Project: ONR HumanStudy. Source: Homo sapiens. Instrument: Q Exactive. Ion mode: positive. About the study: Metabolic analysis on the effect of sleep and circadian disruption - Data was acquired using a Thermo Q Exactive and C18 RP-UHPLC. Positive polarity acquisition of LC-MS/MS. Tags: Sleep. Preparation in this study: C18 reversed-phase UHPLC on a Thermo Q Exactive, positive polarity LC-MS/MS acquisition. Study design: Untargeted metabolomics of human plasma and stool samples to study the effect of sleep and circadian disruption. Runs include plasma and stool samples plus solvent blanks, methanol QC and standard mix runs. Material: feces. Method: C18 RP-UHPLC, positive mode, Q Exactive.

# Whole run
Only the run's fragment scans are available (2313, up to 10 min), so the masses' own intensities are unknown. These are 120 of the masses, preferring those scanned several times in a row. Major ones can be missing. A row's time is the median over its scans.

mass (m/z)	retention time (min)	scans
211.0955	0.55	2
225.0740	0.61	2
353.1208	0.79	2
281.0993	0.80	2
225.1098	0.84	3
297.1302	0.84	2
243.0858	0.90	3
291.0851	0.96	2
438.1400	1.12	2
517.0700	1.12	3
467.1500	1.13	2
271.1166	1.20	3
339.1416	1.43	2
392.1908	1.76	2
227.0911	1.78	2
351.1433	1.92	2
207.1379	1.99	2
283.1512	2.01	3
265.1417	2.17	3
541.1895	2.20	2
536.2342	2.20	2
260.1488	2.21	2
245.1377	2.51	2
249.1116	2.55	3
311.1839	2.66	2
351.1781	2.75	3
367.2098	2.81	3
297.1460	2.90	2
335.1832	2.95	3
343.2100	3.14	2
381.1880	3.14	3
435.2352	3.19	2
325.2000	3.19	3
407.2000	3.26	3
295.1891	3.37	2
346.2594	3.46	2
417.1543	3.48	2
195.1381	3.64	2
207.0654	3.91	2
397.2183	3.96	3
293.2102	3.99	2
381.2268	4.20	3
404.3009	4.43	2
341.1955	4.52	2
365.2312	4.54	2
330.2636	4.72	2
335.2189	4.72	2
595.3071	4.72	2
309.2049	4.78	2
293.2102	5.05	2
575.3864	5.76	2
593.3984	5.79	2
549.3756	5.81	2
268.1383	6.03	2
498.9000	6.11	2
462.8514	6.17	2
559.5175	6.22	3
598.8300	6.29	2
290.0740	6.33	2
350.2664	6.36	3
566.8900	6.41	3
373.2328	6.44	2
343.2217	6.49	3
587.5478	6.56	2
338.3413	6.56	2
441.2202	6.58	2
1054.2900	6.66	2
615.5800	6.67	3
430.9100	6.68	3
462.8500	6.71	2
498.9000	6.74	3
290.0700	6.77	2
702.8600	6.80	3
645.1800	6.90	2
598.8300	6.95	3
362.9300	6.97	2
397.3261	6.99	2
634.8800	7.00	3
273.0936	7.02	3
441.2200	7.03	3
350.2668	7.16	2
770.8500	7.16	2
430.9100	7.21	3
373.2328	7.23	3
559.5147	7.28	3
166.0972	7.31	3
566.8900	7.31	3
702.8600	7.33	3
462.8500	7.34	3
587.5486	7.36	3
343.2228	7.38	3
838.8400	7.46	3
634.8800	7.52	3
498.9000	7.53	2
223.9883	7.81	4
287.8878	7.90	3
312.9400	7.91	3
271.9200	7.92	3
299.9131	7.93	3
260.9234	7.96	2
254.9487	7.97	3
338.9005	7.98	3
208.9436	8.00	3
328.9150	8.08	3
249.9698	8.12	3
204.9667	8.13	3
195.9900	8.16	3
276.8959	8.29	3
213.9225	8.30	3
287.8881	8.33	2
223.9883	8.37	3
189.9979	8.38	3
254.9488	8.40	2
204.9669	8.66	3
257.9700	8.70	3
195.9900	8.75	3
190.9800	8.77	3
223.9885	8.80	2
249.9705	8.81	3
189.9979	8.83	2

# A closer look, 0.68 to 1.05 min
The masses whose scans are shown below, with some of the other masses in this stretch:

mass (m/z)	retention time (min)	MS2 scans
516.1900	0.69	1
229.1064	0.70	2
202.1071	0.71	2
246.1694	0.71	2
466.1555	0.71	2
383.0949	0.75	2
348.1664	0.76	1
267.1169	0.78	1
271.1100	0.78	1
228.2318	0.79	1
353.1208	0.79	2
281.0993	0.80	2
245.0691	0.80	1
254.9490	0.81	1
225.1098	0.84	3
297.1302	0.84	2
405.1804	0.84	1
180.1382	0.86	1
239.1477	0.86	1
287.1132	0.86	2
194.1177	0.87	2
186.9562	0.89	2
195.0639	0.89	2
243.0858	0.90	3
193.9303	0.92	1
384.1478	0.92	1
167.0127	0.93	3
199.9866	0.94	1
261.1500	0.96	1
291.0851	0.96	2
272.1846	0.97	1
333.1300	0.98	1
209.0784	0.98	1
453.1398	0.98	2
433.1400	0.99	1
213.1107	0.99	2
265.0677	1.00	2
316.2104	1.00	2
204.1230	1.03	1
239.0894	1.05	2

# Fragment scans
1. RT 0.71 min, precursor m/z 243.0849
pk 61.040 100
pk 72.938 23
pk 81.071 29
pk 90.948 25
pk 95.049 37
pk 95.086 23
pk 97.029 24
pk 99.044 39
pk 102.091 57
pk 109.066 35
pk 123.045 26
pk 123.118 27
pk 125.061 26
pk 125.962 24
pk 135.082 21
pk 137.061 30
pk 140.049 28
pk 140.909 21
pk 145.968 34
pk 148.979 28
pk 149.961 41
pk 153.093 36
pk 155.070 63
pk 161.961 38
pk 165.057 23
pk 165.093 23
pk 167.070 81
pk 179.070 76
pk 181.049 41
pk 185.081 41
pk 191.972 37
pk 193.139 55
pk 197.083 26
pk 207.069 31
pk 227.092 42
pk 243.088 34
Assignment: Best ion formula, uncertain: C11H15O6+. A better scan would help confirm this.

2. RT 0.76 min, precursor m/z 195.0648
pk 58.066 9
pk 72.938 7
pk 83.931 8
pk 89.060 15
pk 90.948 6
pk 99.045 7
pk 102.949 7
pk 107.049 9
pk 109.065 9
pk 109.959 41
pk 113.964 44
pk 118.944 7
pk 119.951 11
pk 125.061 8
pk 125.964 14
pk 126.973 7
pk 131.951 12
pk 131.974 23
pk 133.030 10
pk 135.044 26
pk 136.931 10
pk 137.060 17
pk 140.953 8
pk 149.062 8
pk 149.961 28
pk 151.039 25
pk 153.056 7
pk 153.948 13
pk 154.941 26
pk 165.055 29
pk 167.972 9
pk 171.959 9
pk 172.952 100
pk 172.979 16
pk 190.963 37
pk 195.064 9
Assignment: Best ion formula, uncertain: C10H11O4+. A better scan would help confirm this. Some main peaks are unassigned, so the spectrum may be mixed.

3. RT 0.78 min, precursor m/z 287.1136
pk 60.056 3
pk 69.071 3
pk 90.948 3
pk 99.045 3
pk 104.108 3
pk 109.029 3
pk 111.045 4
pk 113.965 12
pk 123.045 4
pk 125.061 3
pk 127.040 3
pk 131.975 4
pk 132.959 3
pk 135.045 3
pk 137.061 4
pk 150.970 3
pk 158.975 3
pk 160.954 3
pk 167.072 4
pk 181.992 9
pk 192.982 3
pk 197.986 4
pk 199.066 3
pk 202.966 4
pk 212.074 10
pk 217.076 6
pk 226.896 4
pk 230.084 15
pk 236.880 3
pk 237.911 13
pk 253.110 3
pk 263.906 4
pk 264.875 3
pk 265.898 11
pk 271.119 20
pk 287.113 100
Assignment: Precursor loses C6H10O5 to 125.061. Low-mass fragments fit 137.061 C8H9O2+, 125.061 C7H9O2+, 123.045 C7H7O2+, 111.045 C6H7O2+, 109.029 C6H5O2+, 104.108 C5H14NO+, 99.045 C5H7O2+, 69.071 C5H9+.

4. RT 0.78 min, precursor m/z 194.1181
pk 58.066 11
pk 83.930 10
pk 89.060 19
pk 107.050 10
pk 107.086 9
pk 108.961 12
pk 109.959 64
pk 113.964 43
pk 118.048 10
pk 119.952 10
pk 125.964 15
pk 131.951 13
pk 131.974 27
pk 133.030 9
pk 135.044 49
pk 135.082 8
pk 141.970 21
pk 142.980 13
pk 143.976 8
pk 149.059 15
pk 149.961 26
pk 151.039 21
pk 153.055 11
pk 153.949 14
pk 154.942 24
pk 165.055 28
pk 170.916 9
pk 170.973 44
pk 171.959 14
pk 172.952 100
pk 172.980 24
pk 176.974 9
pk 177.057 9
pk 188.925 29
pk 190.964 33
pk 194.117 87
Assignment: Best ion formula, uncertain: C11H16NO2+. Some main peaks are unassigned, so the spectrum may be mixed.

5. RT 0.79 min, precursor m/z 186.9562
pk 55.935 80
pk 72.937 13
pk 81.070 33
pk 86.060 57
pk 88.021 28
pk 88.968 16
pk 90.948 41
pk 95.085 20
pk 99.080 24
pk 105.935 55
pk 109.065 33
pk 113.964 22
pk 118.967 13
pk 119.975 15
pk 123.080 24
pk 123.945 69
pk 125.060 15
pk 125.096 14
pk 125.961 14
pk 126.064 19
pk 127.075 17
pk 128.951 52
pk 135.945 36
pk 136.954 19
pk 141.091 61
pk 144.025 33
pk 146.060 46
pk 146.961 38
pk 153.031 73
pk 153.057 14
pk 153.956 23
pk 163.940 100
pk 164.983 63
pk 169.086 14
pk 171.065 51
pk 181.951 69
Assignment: Likely iron adduct ion: FeC4H5NO4+. A better scan would help confirm this.

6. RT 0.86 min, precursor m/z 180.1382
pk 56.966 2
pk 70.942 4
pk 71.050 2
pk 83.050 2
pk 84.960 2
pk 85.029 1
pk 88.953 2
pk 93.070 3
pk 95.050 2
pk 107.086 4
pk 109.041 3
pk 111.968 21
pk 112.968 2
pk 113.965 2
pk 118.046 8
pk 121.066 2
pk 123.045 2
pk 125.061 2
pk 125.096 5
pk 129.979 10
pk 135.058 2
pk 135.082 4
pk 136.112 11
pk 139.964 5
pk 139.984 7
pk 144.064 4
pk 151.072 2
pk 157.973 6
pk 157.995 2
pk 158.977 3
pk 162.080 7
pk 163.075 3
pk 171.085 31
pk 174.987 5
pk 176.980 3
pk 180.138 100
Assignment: Best ion formula, uncertain: C11H18NO+.

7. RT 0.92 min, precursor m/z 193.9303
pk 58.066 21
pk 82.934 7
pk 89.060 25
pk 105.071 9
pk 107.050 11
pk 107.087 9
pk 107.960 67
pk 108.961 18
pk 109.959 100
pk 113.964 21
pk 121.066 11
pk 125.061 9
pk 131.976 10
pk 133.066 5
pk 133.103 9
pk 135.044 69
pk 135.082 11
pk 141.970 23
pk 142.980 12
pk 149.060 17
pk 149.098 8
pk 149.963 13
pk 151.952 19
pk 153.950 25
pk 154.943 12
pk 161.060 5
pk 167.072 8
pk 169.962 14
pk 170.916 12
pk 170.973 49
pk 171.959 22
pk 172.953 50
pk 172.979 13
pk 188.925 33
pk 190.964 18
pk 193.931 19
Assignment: Likely inorganic or metal-containing ion.

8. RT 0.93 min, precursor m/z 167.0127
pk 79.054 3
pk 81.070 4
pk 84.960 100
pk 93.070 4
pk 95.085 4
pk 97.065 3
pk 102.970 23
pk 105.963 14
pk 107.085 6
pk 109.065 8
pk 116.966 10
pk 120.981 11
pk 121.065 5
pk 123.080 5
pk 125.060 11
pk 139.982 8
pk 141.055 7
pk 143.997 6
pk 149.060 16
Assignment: Likely inorganic or metal-containing ion. A better scan would help confirm this.

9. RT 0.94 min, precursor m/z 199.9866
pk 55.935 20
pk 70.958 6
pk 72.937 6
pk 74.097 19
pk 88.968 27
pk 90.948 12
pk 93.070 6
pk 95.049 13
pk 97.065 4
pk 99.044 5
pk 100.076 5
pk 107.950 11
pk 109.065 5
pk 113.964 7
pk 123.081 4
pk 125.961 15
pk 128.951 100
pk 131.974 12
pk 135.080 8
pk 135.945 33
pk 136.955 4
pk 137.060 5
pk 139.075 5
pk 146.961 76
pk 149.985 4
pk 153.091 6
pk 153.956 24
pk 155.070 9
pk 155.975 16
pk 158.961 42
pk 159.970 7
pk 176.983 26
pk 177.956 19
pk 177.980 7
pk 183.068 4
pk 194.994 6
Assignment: Likely inorganic or metal-containing ion.

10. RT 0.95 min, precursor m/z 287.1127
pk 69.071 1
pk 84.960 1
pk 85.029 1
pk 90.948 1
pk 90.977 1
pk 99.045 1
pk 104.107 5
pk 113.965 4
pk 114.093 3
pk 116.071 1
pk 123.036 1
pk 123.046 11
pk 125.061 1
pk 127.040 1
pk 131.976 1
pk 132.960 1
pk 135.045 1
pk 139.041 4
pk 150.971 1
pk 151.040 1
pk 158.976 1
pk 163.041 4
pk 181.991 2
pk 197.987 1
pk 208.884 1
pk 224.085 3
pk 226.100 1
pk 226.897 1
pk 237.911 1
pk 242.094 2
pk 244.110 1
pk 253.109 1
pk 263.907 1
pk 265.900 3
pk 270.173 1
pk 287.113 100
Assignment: Best ion formula, uncertain: C13H19O7+.

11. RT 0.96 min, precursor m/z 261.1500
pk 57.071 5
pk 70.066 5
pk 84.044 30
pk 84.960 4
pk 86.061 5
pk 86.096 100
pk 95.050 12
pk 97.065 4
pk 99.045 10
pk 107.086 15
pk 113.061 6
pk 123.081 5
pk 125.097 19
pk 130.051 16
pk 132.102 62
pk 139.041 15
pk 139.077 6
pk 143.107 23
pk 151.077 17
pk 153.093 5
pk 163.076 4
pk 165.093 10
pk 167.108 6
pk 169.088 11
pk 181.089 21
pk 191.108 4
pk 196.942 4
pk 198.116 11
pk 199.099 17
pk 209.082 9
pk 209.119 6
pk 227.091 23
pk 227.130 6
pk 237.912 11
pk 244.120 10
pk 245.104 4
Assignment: Low-mass fragments fit 167.108 C10H15O2+, 113.061 C6H9O2+, 107.086 C8H11+, 95.050 C6H7O+, 70.066 C4H8N+.

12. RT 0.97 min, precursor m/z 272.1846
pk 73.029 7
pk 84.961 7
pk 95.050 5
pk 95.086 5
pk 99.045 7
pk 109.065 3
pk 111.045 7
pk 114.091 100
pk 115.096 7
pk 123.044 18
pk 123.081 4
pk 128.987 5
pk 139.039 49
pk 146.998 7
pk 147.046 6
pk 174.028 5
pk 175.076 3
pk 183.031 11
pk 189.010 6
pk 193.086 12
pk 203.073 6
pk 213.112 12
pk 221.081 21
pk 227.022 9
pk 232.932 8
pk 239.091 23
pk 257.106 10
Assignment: Precursor loses C3H9N to 213.112. Low-mass fragments fit 111.045 C6H7O2+, 99.045 C5H7O2+, 95.086 C7H11+, 95.050 C6H7O+, 73.029 C3H5O2+.

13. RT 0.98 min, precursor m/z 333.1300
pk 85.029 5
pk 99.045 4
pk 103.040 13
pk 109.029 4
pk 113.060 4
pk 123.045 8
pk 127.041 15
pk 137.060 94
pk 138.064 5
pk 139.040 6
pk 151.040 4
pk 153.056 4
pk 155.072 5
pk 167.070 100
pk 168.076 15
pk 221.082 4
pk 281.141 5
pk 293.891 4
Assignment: Best ion formula, uncertain: C18H21O6+. A better scan would help confirm this.
Assigned peaks: 167.070: C9H11O3+ | 139.040: C7H7O3+ | 137.060: C8H9O2+ | 123.045: C7H7O2+ | 103.040: C4H7O3+ | 85.029: C4H5O2+

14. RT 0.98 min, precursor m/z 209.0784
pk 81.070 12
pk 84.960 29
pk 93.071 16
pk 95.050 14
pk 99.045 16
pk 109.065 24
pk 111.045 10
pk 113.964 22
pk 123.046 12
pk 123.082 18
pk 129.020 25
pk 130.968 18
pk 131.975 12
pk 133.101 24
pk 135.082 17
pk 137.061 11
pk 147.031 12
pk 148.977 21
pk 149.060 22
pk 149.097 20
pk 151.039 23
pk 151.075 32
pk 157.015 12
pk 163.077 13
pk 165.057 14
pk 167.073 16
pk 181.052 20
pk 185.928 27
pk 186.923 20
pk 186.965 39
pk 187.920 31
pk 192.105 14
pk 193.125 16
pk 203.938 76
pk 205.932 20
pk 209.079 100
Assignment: Best ion formula, uncertain: C9H14NaO4+. May be an in-source fragment. Some main peaks are unassigned, so the spectrum may be mixed.

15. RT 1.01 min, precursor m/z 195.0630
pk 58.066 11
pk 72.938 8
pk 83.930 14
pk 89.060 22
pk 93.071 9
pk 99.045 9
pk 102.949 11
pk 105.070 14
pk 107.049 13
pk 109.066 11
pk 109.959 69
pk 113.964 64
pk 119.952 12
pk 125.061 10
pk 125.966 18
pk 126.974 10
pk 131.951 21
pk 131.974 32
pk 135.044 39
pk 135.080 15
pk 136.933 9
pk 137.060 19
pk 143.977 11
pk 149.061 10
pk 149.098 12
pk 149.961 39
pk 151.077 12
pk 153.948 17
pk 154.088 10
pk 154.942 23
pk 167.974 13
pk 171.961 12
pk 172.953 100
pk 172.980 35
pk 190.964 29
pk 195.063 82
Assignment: Composition C8H12NaO4+; not identified further. This ion alone may not settle the call. Some main peaks are unassigned, so the spectrum may be mixed.

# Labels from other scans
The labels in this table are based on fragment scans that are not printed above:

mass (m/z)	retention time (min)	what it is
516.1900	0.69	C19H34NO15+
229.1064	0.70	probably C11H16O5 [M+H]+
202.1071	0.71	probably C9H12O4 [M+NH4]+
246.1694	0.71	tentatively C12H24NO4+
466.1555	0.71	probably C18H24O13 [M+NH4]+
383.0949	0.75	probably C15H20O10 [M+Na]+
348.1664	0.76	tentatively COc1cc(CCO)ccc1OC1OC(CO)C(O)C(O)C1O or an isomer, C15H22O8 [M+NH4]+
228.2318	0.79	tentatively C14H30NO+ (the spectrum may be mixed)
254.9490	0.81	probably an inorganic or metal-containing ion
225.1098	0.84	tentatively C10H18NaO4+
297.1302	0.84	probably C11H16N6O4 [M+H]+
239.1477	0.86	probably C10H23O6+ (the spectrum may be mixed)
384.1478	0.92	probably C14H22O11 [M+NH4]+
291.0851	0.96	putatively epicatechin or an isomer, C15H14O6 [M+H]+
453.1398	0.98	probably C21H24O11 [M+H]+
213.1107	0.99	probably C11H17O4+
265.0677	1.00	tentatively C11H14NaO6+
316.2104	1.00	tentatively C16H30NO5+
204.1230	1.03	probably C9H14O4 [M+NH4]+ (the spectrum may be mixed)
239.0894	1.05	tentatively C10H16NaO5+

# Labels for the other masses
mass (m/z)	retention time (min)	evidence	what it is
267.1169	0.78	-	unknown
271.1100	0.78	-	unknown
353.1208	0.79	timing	probably [M+Na]+ of the molecule that gives 348.1664 (tentatively COc1cc(CCO)ccc1OC1OC(CO)C(O)C(O)C1O or an isomer)
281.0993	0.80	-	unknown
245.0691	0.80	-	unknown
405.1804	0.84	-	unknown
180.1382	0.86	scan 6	tentatively C11H18NO+
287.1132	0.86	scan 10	tentatively C13H19O7+
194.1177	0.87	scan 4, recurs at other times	tentatively C11H16NO2+ (the spectrum may be mixed) (perhaps background, or a peak's tail)
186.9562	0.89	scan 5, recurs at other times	probably an iron adduct ion (perhaps background, or a peak's tail)
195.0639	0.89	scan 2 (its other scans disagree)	tentatively C10H11O4+ (the spectrum may be mixed)
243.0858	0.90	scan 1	tentatively C11H15O6+
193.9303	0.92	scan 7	probably an inorganic or metal-containing ion
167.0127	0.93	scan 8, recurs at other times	probably an inorganic or metal-containing ion (perhaps background, or a peak's tail)
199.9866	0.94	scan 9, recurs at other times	probably an inorganic or metal-containing ion (perhaps background, or a peak's tail)
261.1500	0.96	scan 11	unknown
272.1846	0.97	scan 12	unknown
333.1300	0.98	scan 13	tentatively C18H21O6+
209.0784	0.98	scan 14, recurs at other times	tentatively C9H14NaO4+ (the spectrum may be mixed) (perhaps background, or a peak's tail)
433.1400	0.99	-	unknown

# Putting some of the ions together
- At 0.76 min, 2 masses probably come from one molecule, tentatively COc1cc(CCO)ccc1OC1OC(CO)C(O)C(O)C1O or an isomer (C15H22O8): 348.1664 [M+NH4]+ and 353.1208 [M+Na]+.